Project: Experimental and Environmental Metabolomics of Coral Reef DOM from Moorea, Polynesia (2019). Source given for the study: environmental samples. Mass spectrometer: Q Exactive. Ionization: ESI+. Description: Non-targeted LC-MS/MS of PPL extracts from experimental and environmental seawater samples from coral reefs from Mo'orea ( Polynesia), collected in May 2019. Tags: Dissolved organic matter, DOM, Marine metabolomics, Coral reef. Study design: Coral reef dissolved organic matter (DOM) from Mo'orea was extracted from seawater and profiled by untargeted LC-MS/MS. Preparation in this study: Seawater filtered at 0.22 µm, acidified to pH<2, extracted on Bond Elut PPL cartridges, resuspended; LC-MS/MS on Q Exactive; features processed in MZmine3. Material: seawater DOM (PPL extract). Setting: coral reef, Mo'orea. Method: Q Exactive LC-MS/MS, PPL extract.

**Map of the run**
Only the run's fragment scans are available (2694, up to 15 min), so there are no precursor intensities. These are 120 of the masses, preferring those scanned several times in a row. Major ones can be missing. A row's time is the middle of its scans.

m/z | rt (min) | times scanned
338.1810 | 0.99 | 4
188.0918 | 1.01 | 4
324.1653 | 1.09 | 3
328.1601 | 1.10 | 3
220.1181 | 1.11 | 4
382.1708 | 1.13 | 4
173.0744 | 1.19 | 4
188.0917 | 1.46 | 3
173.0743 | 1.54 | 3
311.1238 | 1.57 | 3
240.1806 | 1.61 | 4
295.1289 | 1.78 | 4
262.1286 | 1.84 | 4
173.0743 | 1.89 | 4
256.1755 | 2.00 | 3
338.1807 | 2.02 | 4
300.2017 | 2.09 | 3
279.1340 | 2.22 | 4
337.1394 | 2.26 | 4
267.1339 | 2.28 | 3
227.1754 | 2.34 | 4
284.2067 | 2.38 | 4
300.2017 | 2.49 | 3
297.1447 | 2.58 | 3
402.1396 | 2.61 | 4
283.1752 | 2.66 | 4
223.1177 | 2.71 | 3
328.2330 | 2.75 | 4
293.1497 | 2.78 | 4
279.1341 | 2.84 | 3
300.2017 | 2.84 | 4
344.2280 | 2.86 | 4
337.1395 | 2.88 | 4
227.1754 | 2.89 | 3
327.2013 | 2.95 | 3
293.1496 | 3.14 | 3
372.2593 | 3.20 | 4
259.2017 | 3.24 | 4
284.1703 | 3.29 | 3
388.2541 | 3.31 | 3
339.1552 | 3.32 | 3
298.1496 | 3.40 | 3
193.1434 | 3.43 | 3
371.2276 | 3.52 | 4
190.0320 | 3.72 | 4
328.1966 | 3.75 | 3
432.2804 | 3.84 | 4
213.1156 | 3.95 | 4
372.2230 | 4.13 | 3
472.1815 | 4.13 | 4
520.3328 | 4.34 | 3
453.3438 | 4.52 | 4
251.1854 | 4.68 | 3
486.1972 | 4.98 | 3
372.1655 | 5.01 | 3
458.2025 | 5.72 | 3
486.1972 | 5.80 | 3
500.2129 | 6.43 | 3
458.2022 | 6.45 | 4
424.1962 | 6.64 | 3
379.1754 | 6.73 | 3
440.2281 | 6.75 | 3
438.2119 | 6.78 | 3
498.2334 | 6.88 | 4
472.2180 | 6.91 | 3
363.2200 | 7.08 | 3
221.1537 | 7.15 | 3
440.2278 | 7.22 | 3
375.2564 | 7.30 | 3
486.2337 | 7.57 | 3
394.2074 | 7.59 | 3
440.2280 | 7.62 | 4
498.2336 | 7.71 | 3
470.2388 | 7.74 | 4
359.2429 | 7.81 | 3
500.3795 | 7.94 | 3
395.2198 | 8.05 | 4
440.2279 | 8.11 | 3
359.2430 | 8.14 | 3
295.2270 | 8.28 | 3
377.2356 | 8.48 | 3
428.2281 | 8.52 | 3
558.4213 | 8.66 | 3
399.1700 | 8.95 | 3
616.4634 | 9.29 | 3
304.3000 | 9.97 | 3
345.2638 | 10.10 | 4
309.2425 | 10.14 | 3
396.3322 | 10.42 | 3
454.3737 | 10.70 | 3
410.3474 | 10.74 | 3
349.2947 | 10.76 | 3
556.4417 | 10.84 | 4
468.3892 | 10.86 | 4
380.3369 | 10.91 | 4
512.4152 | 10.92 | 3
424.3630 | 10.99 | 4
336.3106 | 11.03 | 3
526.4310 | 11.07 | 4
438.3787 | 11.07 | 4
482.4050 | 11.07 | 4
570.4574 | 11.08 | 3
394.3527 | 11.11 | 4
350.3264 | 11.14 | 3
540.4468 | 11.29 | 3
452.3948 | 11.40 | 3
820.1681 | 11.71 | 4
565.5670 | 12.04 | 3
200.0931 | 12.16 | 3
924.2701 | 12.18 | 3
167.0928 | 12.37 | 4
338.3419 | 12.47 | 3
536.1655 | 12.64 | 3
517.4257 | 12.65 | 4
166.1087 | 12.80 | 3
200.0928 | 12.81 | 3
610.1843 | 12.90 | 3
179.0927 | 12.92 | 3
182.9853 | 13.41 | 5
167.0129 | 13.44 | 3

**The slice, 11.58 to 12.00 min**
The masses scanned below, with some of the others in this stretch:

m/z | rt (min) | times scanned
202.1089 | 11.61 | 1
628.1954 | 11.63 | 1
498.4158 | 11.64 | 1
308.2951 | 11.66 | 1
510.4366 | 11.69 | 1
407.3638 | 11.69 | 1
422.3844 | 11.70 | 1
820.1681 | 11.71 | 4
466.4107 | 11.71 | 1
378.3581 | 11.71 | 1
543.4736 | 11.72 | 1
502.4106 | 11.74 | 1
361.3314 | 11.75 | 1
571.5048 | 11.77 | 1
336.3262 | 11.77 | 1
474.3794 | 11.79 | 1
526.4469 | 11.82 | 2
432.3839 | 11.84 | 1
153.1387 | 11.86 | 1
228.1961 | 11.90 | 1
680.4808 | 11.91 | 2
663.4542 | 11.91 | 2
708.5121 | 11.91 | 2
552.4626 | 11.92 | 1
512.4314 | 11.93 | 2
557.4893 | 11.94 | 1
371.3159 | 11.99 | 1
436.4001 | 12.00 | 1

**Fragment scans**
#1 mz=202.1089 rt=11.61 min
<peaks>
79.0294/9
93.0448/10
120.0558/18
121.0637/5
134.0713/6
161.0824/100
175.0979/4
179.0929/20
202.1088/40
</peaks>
The ion is C10H12N5+.
Fragment ions: 202.1088 precursor; 175.0979 C9H11N4+ (loss of HCN); 161.0824 C8H9N4+ (loss of C2H3N); 134.0713 C7H8N3+ (loss of C3H4N2); 120.0558 C6H6N3+ (loss of C4H6N2); 93.0448 C5H5N2+; 79.0294 C4H3N2+

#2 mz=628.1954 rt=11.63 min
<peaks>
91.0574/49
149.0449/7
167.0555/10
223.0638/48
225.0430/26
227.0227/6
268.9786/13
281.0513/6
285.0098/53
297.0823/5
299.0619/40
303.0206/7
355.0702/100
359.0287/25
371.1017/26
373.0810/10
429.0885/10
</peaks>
Likely siloxane background ion.

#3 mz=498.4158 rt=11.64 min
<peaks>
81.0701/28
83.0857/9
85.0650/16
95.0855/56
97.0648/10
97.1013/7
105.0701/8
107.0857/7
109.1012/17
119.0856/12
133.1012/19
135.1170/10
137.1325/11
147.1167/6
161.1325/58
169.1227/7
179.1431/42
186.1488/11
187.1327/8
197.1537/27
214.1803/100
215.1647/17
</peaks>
Tentative composition C29H56NO5+.
Fragment ions: 215.1647 C12H23O3+; 214.1803 C12H24NO2+; 197.1537 C12H21O2+; 187.1327 C10H19O3+; 186.1488 C10H20NO2+; 179.1431 C12H19O+; 169.1227 C10H17O2+; 161.1325 C12H17+; 147.1167 C11H15+; 137.1325 C10H17+; 135.1170 C10H15+; 133.1012 C10H13+; 119.0856 C9H11+; 109.1012 C8H13+; 107.0857 C8H11+; 105.0701 C8H9+; 97.1013 C7H13+; 97.0648 C6H9O+; 95.0855 C7H11+; 85.0650 C5H9O+; 83.0857 C6H11+; 81.0701 C6H9+

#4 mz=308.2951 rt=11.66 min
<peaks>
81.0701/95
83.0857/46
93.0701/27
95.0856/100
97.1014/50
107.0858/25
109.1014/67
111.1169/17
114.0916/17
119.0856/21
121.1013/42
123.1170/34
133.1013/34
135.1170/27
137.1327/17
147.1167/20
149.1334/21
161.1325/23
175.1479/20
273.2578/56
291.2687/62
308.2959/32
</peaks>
Tentatively the lipid FA 20:2 amide (C20H37NO, [M+H]+).
Fragment ions: 308.2959 precursor; 291.2687 C20H35O+ (loss of NH3); 273.2578 C20H33+ (loss of H2O + NH3); 161.1325 C12H17+; 149.1334 C11H17+; 147.1167 C11H15+; 137.1327 C10H17+; 135.1170 C10H15+; 133.1013 C10H13+; 123.1170 C9H15+; 121.1013 C9H13+; 119.0856 C9H11+; 114.0916 C6H12NO+; 111.1169 C8H15+; 109.1014 C8H13+; 107.0858 C8H11+; 97.1014 C7H13+; 95.0856 C7H11+; 93.0701 C7H9+; 83.0857 C6H11+; 81.0701 C6H9+

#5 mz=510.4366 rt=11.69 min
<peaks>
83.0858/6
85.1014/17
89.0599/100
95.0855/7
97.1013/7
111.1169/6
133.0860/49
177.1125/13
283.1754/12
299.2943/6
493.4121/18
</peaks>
Likely formula C27H56O7 ([M+NH4]+, ion C27H60NO7+). Class: Organooxygen compounds.
Fragment ions: 283.1754 C12H27O7+; 111.1169 C8H15+; 97.1013 C7H13+; 95.0855 C7H11+; 85.1014 C6H13+; 83.0858 C6H11+
Candidates for C27H56O7 [M+NH4]+, with the chance of each: CCCCCCCCCCCCCCCOCCOCCOCCOCCOCCOCCO, p=50%; other, p=50%

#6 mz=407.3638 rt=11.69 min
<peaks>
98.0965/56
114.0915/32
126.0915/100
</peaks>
The ion is C25H47N2O2+.
Fragment ions: 126.0915 C7H12NO+; 114.0915 C6H12NO+; 98.0965 C6H12N+

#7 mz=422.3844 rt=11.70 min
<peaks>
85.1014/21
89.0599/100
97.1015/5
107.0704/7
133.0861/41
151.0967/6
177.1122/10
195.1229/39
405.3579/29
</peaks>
Tentatively 2-[2-[2-(2-pentadecoxyethoxy)ethoxy]ethoxy]ethanol, CCCCCCCCCCCCCCCOCCOCCOCCOCCO or a related isomer (C23H48O5, [M+NH4]+). Class: Organooxygen compounds.
Fragment ions: 405.3579 C23H49O5+ (loss of NH3); 195.1229 C8H19O5+; 151.0967 C6H15O4+; 107.0704 C4H11O3+; 97.1015 C7H13+; 85.1014 C6H13+

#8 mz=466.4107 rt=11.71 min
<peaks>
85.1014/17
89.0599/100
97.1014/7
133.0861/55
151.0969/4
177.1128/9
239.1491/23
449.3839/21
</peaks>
Tentatively CCCCCCCCCCCCCCCOCCOCCOCCOCCOCCO or a related isomer (C25H52O6, [M+NH4]+). Class: Organooxygen compounds.
Fragment ions: 449.3839 C25H53O6+ (loss of NH3); 239.1491 C10H23O6+; 151.0969 C6H15O4+; 97.1014 C7H13+; 85.1014 C6H13+

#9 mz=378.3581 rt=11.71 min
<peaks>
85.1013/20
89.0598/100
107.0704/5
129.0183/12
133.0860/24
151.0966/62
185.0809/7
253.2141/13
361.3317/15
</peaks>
Tentatively 2-[2-(2-pentadecoxyethoxy)ethoxy]ethanol, CCCCCCCCCCCCCCCOCCOCCOCCO or a related isomer (C21H44O4, [M+NH4]+). Class: Organooxygen compounds.
Fragment ions: 361.3317 C21H45O4+ (loss of NH3); 151.0966 C6H15O4+; 107.0704 C4H11O3+; 85.1013 C6H13+

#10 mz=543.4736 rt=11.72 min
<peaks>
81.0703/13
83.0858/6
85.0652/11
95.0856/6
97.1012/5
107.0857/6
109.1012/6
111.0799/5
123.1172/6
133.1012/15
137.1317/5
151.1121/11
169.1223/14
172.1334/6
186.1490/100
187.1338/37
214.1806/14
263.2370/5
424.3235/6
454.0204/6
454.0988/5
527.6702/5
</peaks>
Low-mass fragments fit 172.1334 C9H18NO2+, 169.1223 C10H17O2+, 151.1121 C10H15O+, 133.1012 C10H13+, 123.1172 C9H15+, 109.1012 C8H13+, 107.0857 C8H11+, 97.1012 C7H13+, 95.0856 C7H11+, 85.0652 C5H9O+, 83.0858 C6H11+, 81.0703 C6H9+. No formula scored well. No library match.

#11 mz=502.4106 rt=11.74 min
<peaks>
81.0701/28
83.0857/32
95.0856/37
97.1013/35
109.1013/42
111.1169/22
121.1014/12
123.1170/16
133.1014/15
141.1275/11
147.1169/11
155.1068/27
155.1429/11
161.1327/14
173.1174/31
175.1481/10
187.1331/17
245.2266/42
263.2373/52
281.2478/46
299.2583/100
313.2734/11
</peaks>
The ion is C28H56NO6+.
Fragment ions: 313.2734 C19H37O3+; 299.2583 C18H35O3+; 281.2478 C18H33O2+; 263.2373 C18H31O+; 245.2266 C18H29+; 187.1331 C10H19O3+; 175.1481 C13H19+; 173.1174 C9H17O3+; 161.1327 C12H17+; 155.1429 C10H19O+; 155.1068 C9H15O2+; 147.1169 C11H15+; 141.1275 C9H17O+; 133.1014 C10H13+; 123.1170 C9H15+; 121.1014 C9H13+; 111.1169 C8H15+; 109.1013 C8H13+; 97.1013 C7H13+; 95.0856 C7H11+; 83.0857 C6H11+; 81.0701 C6H9+

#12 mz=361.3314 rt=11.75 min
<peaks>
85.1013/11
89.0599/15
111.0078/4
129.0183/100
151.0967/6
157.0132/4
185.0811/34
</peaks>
Elutes with scan 9, and together they fit one molecule, C21H44O4, as [M+NH4]+ there and [M+H]+ here. The ion is then C21H45O4+.

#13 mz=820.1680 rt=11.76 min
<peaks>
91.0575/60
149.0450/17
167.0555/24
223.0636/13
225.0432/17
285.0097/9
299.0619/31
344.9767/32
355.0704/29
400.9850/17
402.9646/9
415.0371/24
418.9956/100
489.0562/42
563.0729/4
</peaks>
Likely siloxane background ion.

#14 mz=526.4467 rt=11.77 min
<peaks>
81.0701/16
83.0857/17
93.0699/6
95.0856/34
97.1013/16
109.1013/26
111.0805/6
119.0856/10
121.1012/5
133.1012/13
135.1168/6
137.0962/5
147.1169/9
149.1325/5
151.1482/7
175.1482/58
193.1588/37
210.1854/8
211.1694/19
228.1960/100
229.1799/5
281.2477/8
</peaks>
Candidate ion formulas, none certain: C31H60NO5+ 0.90. Under C31H60NO5+: fragments: 281.2477 C18H33O2+, 229.1799 C13H25O3+, 228.1960 C13H26NO2+, 211.1694 C13H23O2+, 210.1854 C13H24NO+, 193.1588 C13H21O+, 175.1482 C13H19+, 151.1482 C11H19+, 149.1325 C11H17+, 147.1169 C11H15+, 137.0962 C9H13O+, 135.1168 C10H15+, 133.1012 C10H13+, 121.1012 C9H13+, 119.0856 C9H11+, 111.0805 C7H11O+, 109.1013 C8H13+, 97.1013 C7H13+, 95.0856 C7H11+, 93.0699 C7H9+, 83.0857 C6H11+, 81.0701 C6H9+. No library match.

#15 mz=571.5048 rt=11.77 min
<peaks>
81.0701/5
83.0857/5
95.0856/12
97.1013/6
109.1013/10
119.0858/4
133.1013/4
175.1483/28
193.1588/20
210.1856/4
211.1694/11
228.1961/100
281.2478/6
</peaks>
Candidate ion formulas, none certain: C33H67N2O5+ 0.81. Under C33H67N2O5+: assigned product ions: 281.2478 C18H33O2+, 228.1961 C13H26NO2+, 211.1694 C13H23O2+, 210.1856 C13H24NO+, 193.1588 C13H21O+, 175.1483 C13H19+, 133.1013 C10H13+, 119.0858 C9H11+, 109.1013 C8H13+, 97.1013 C7H13+, 95.0856 C7H11+, 83.0857 C6H11+, 81.0701 C6H9+. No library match.

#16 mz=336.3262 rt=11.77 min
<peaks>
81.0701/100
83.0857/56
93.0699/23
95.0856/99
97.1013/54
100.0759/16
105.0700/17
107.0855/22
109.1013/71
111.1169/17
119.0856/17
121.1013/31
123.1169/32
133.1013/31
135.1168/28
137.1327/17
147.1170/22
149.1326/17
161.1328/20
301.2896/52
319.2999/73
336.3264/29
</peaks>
Likely formula C22H41NO ([M+H]+, ion C22H42NO+).
Fragment ions: 336.3264 precursor; 319.2999 C22H39O+ (loss of NH3); 301.2896 C22H37+ (loss of H2O + NH3); 161.1328 C12H17+; 149.1326 C11H17+; 147.1170 C11H15+; 137.1327 C10H17+; 135.1168 C10H15+; 133.1013 C10H13+; 123.1169 C9H15+; 121.1013 C9H13+; 119.0856 C9H11+; 111.1169 C8H15+; 109.1013 C8H13+; 107.0855 C8H11+; 105.0700 C8H9+; 100.0759 C5H10NO+; 97.1013 C7H13+; 95.0856 C7H11+; 93.0699 C7H9+; 83.0857 C6H11+; 81.0701 C6H9+

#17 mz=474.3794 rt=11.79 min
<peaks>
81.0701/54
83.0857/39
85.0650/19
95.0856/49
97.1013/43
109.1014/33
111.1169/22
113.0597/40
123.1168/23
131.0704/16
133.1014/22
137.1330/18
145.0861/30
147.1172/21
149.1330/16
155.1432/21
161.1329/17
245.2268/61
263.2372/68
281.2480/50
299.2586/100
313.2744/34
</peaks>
Tentative composition C26H52NO6+. A better scan would help confirm this.
Fragment ions: 313.2744 C19H37O3+; 299.2586 C18H35O3+; 281.2480 C18H33O2+; 245.2268 C18H29+; 161.1329 C12H17+; 155.1432 C10H19O+; 149.1330 C11H17+; 147.1172 C11H15+; 145.0861 C7H13O3+; 137.1330 C10H17+; 133.1014 C10H13+; 131.0704 C6H11O3+; 123.1168 C9H15+; 113.0597 C6H9O2+; 111.1169 C8H15+; 109.1014 C8H13+; 97.1013 C7H13+; 95.0856 C7H11+; 85.0650 C5H9O+; 83.0857 C6H11+; 81.0701 C6H9+

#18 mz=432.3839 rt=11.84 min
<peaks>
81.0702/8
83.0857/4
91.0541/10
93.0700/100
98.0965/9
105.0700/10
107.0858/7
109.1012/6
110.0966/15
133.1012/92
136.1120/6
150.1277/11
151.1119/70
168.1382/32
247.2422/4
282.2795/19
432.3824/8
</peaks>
Likely formula C28H49NO2 ([M+H]+, ion C28H50NO2+).
Fragment ions: 432.3824 precursor; 282.2795 C18H36NO+; 247.2422 C18H31+; 168.1382 C10H18NO+; 151.1119 C10H15O+; 150.1277 C10H16N+; 136.1120 C9H14N+; 133.1012 C10H13+; 110.0966 C7H12N+; 109.1012 C8H13+; 107.0858 C8H11+; 105.0700 C8H9+; 98.0965 C6H12N+; 93.0700 C7H9+; 91.0541 C7H7+; 83.0857 C6H11+; 81.0702 C6H9+

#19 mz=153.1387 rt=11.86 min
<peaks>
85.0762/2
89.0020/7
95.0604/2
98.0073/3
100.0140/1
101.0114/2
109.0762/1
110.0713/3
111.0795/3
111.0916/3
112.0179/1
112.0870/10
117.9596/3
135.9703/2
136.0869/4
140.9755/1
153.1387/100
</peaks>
Tentative composition C9H17N2+. The call may need more than this one scan.

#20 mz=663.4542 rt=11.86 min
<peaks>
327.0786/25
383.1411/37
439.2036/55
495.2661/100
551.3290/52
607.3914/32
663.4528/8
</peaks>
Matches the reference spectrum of Tris(2,4-di-tert-butylphenyl)phosphate. Formula C42H63O4P, ion [M+H]+, structure CC(C)(C)c1ccc(OP(=O)(Oc2ccc(C(C)(C)C)cc2C(C)(C)C)Oc2ccc(C(C)(C)C)cc2C(C)(C)C)c(C(C)(C)C)c1. (Organic acids and derivatives > Organic phosphoric acids and derivatives).
Fragment ions: 663.4528 precursor; 607.3914 C38H56O4P+ (loss of C4H8); 551.3290 C34H48O4P+; 495.2661 C30H40O4P+; 439.2036 C26H32O4P+; 383.1411 C22H24O4P+

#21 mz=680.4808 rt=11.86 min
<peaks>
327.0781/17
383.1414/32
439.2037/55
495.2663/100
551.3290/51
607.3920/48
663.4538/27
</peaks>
Appears at about the same time as scan 20, and together they fit one molecule, C42H63O4P, as [M+H]+ there and [M+NH4]+ here. [M+NH4]+ of C42H63O4P, probably Tris(2,4-di-tert-butylphenyl)phosphate, CC(C)(C)c1ccc(OP(=O)(Oc2ccc(C(C)(C)C)cc2C(C)(C)C)Oc2ccc(C(C)(C)C)cc2C(C)(C)C)c(C(C)(C)C)c1. Class: Organic phosphoric acids and derivatives.
Fragment ions: 663.4538 C42H64O4P+ (loss of NH3); 607.3920 C38H56O4P+ (loss of C4H11N); 551.3290 C34H48O4P+; 495.2663 C30H40O4P+; 439.2037 C26H32O4P+; 383.1414 C22H24O4P+; 327.0781 C18H16O4P+
Candidates for C42H63O4P [M+NH4]+, with the chance of each: Tris(2,4-di-tert-butylphenyl)phosphate, CC(C)(C)c1ccc(OP(=O)(Oc2ccc(C(C)(C)C)cc2C(C)(C)C)Oc2ccc(C(C)(C)C)cc2C(C)(C)C)c(C(C)(C)C)c1, p=84%; other, p=16%

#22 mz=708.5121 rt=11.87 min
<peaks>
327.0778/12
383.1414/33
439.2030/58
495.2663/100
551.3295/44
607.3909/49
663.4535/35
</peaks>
Neutral losses: C2H7N to 663.4535. Candidate ion formulas, none certain: C44H71NO4P+ 0.20. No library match.

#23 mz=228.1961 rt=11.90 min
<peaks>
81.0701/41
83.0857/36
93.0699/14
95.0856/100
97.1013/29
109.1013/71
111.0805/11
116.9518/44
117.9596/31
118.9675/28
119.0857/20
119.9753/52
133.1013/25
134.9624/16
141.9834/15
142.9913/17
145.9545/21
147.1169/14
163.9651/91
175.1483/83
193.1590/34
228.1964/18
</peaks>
The ion is C13H26NO2+.
Fragment ions: 228.1964 precursor; 193.1590 C13H21O+ (loss of H2O + NH3); 175.1483 C13H19+ (loss of 2 H2O + NH3); 147.1169 C11H15+; 133.1013 C10H13+; 119.0857 C9H11+; 111.0805 C7H11O+; 109.1013 C8H13+; 97.1013 C7H13+; 95.0856 C7H11+; 93.0699 C7H9+; 83.0857 C6H11+; 81.0701 C6H9+

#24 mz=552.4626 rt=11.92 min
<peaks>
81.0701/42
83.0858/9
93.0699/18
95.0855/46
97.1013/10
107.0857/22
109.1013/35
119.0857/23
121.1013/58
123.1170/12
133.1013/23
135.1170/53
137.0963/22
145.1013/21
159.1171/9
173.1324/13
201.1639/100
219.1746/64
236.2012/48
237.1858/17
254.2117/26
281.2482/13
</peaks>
The ion is C33H62NO5+.
Fragment ions: 281.2482 C18H33O2+; 254.2117 C15H28NO2+; 237.1858 C15H25O2+; 236.2012 C15H26NO+; 219.1746 C15H23O+; 201.1639 C15H21+; 173.1324 C13H17+; 159.1171 C12H15+; 145.1013 C11H13+; 137.0963 C9H13O+; 135.1170 C10H15+; 133.1013 C10H13+; 123.1170 C9H15+; 121.1013 C9H13+; 119.0857 C9H11+; 109.1013 C8H13+; 107.0857 C8H11+; 97.1013 C7H13+; 95.0855 C7H11+; 93.0699 C7H9+; 83.0858 C6H11+; 81.0701 C6H9+

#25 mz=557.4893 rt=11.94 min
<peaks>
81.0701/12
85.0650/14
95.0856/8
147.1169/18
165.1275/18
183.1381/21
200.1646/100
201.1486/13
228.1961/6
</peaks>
Candidate ion formulas, none certain: C32H65N2O5+ 0.69. Under C32H65N2O5+: assigned product ions: 228.1961 C13H26NO2+, 201.1486 C11H21O3+, 200.1646 C11H22NO2+, 183.1381 C11H19O2+, 165.1275 C11H17O+, 147.1169 C11H15+, 95.0856 C7H11+, 85.0650 C5H9O+, 81.0701 C6H9+. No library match.

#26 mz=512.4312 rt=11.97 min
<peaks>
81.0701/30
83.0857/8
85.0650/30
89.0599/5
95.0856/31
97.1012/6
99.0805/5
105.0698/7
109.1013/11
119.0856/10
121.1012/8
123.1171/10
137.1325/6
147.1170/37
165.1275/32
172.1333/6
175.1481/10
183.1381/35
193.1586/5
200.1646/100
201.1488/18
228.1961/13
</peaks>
The ion is C30H58NO5+.
Fragment ions: 228.1961 C13H26NO2+; 201.1488 C11H21O3+; 200.1646 C11H22NO2+; 193.1586 C13H21O+; 183.1381 C11H19O2+; 175.1481 C13H19+; 172.1333 C9H18NO2+; 165.1275 C11H17O+; 147.1170 C11H15+; 137.1325 C10H17+; 123.1171 C9H15+; 121.1012 C9H13+; 119.0856 C9H11+; 109.1013 C8H13+; 105.0698 C8H9+; 99.0805 C6H11O+; 97.1012 C7H13+; 95.0856 C7H11+; 85.0650 C5H9O+; 83.0857 C6H11+; 81.0701 C6H9+

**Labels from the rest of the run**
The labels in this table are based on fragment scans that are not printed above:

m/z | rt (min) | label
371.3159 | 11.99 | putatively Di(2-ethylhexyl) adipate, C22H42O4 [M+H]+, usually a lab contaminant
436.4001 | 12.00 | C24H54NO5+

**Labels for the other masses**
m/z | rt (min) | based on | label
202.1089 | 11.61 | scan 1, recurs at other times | C10H12N5+ (perhaps background, or a peak's tail)
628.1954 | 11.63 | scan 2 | probably a siloxane background ion
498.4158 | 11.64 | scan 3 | tentatively C29H56NO5+
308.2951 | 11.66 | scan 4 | tentatively FA 20:2 amide, C20H37NO [M+H]+
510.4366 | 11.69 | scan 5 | probably C27H56O7 [M+NH4]+
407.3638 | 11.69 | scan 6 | C25H47N2O2+
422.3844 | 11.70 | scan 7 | tentatively 2-[2-[2-(2-pentadecoxyethoxy)ethoxy]ethoxy]ethanol or an isomer, C23H48O5 [M+NH4]+, usually a lab contaminant
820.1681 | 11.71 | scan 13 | probably a siloxane background ion
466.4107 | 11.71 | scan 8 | tentatively CCCCCCCCCCCCCCCOCCOCCOCCOCCOCCO or an isomer, C25H52O6 [M+NH4]+, usually a lab contaminant
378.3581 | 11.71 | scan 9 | tentatively 2-[2-(2-pentadecoxyethoxy)ethoxy]ethanol or an isomer, C21H44O4 [M+NH4]+, usually a lab contaminant
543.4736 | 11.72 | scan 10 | unassigned
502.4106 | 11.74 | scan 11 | C28H56NO6+
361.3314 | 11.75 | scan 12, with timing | probably [M+H]+ of the molecule that gives 378.3581 (tentatively 2-[2-(2-pentadecoxyethoxy)ethoxy]ethanol or an isomer), usually a lab contaminant
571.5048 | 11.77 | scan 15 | unassigned
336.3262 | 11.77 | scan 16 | probably C22H41NO [M+H]+
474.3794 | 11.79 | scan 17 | tentatively C26H52NO6+
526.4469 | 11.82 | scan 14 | unassigned
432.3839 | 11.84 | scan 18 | probably C28H49NO2 [M+H]+
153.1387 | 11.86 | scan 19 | tentatively C9H17N2+
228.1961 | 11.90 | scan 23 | C13H26NO2+
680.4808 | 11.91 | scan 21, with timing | probably [M+NH4]+ of the molecule that gives 663.4542 (putatively Tris(2,4-di-tert-butylphenyl)phosphate), usually a lab contaminant
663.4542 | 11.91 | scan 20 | putatively Tris(2,4-di-tert-butylphenyl)phosphate, C42H63O4P [M+H]+, usually a lab contaminant
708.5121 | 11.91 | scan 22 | unassigned
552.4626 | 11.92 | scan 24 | C33H62NO5+
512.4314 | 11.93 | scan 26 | C30H58NO5+
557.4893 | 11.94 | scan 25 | unassigned

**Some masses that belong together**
- At 11.71 min, 2 masses probably come from one molecule, tentatively 2-[2-(2-pentadecoxyethoxy)ethoxy]ethanol or an isomer (C21H44O4), usually a lab contaminant: 378.3581 [M+NH4]+ and 361.3314 [M+H]+.
- At 11.91 min, 2 masses probably come from one molecule, putatively Tris(2,4-di-tert-butylphenyl)phosphate (C42H63O4P), usually a lab contaminant: 663.4542 [M+H]+ and 680.4808 [M+NH4]+.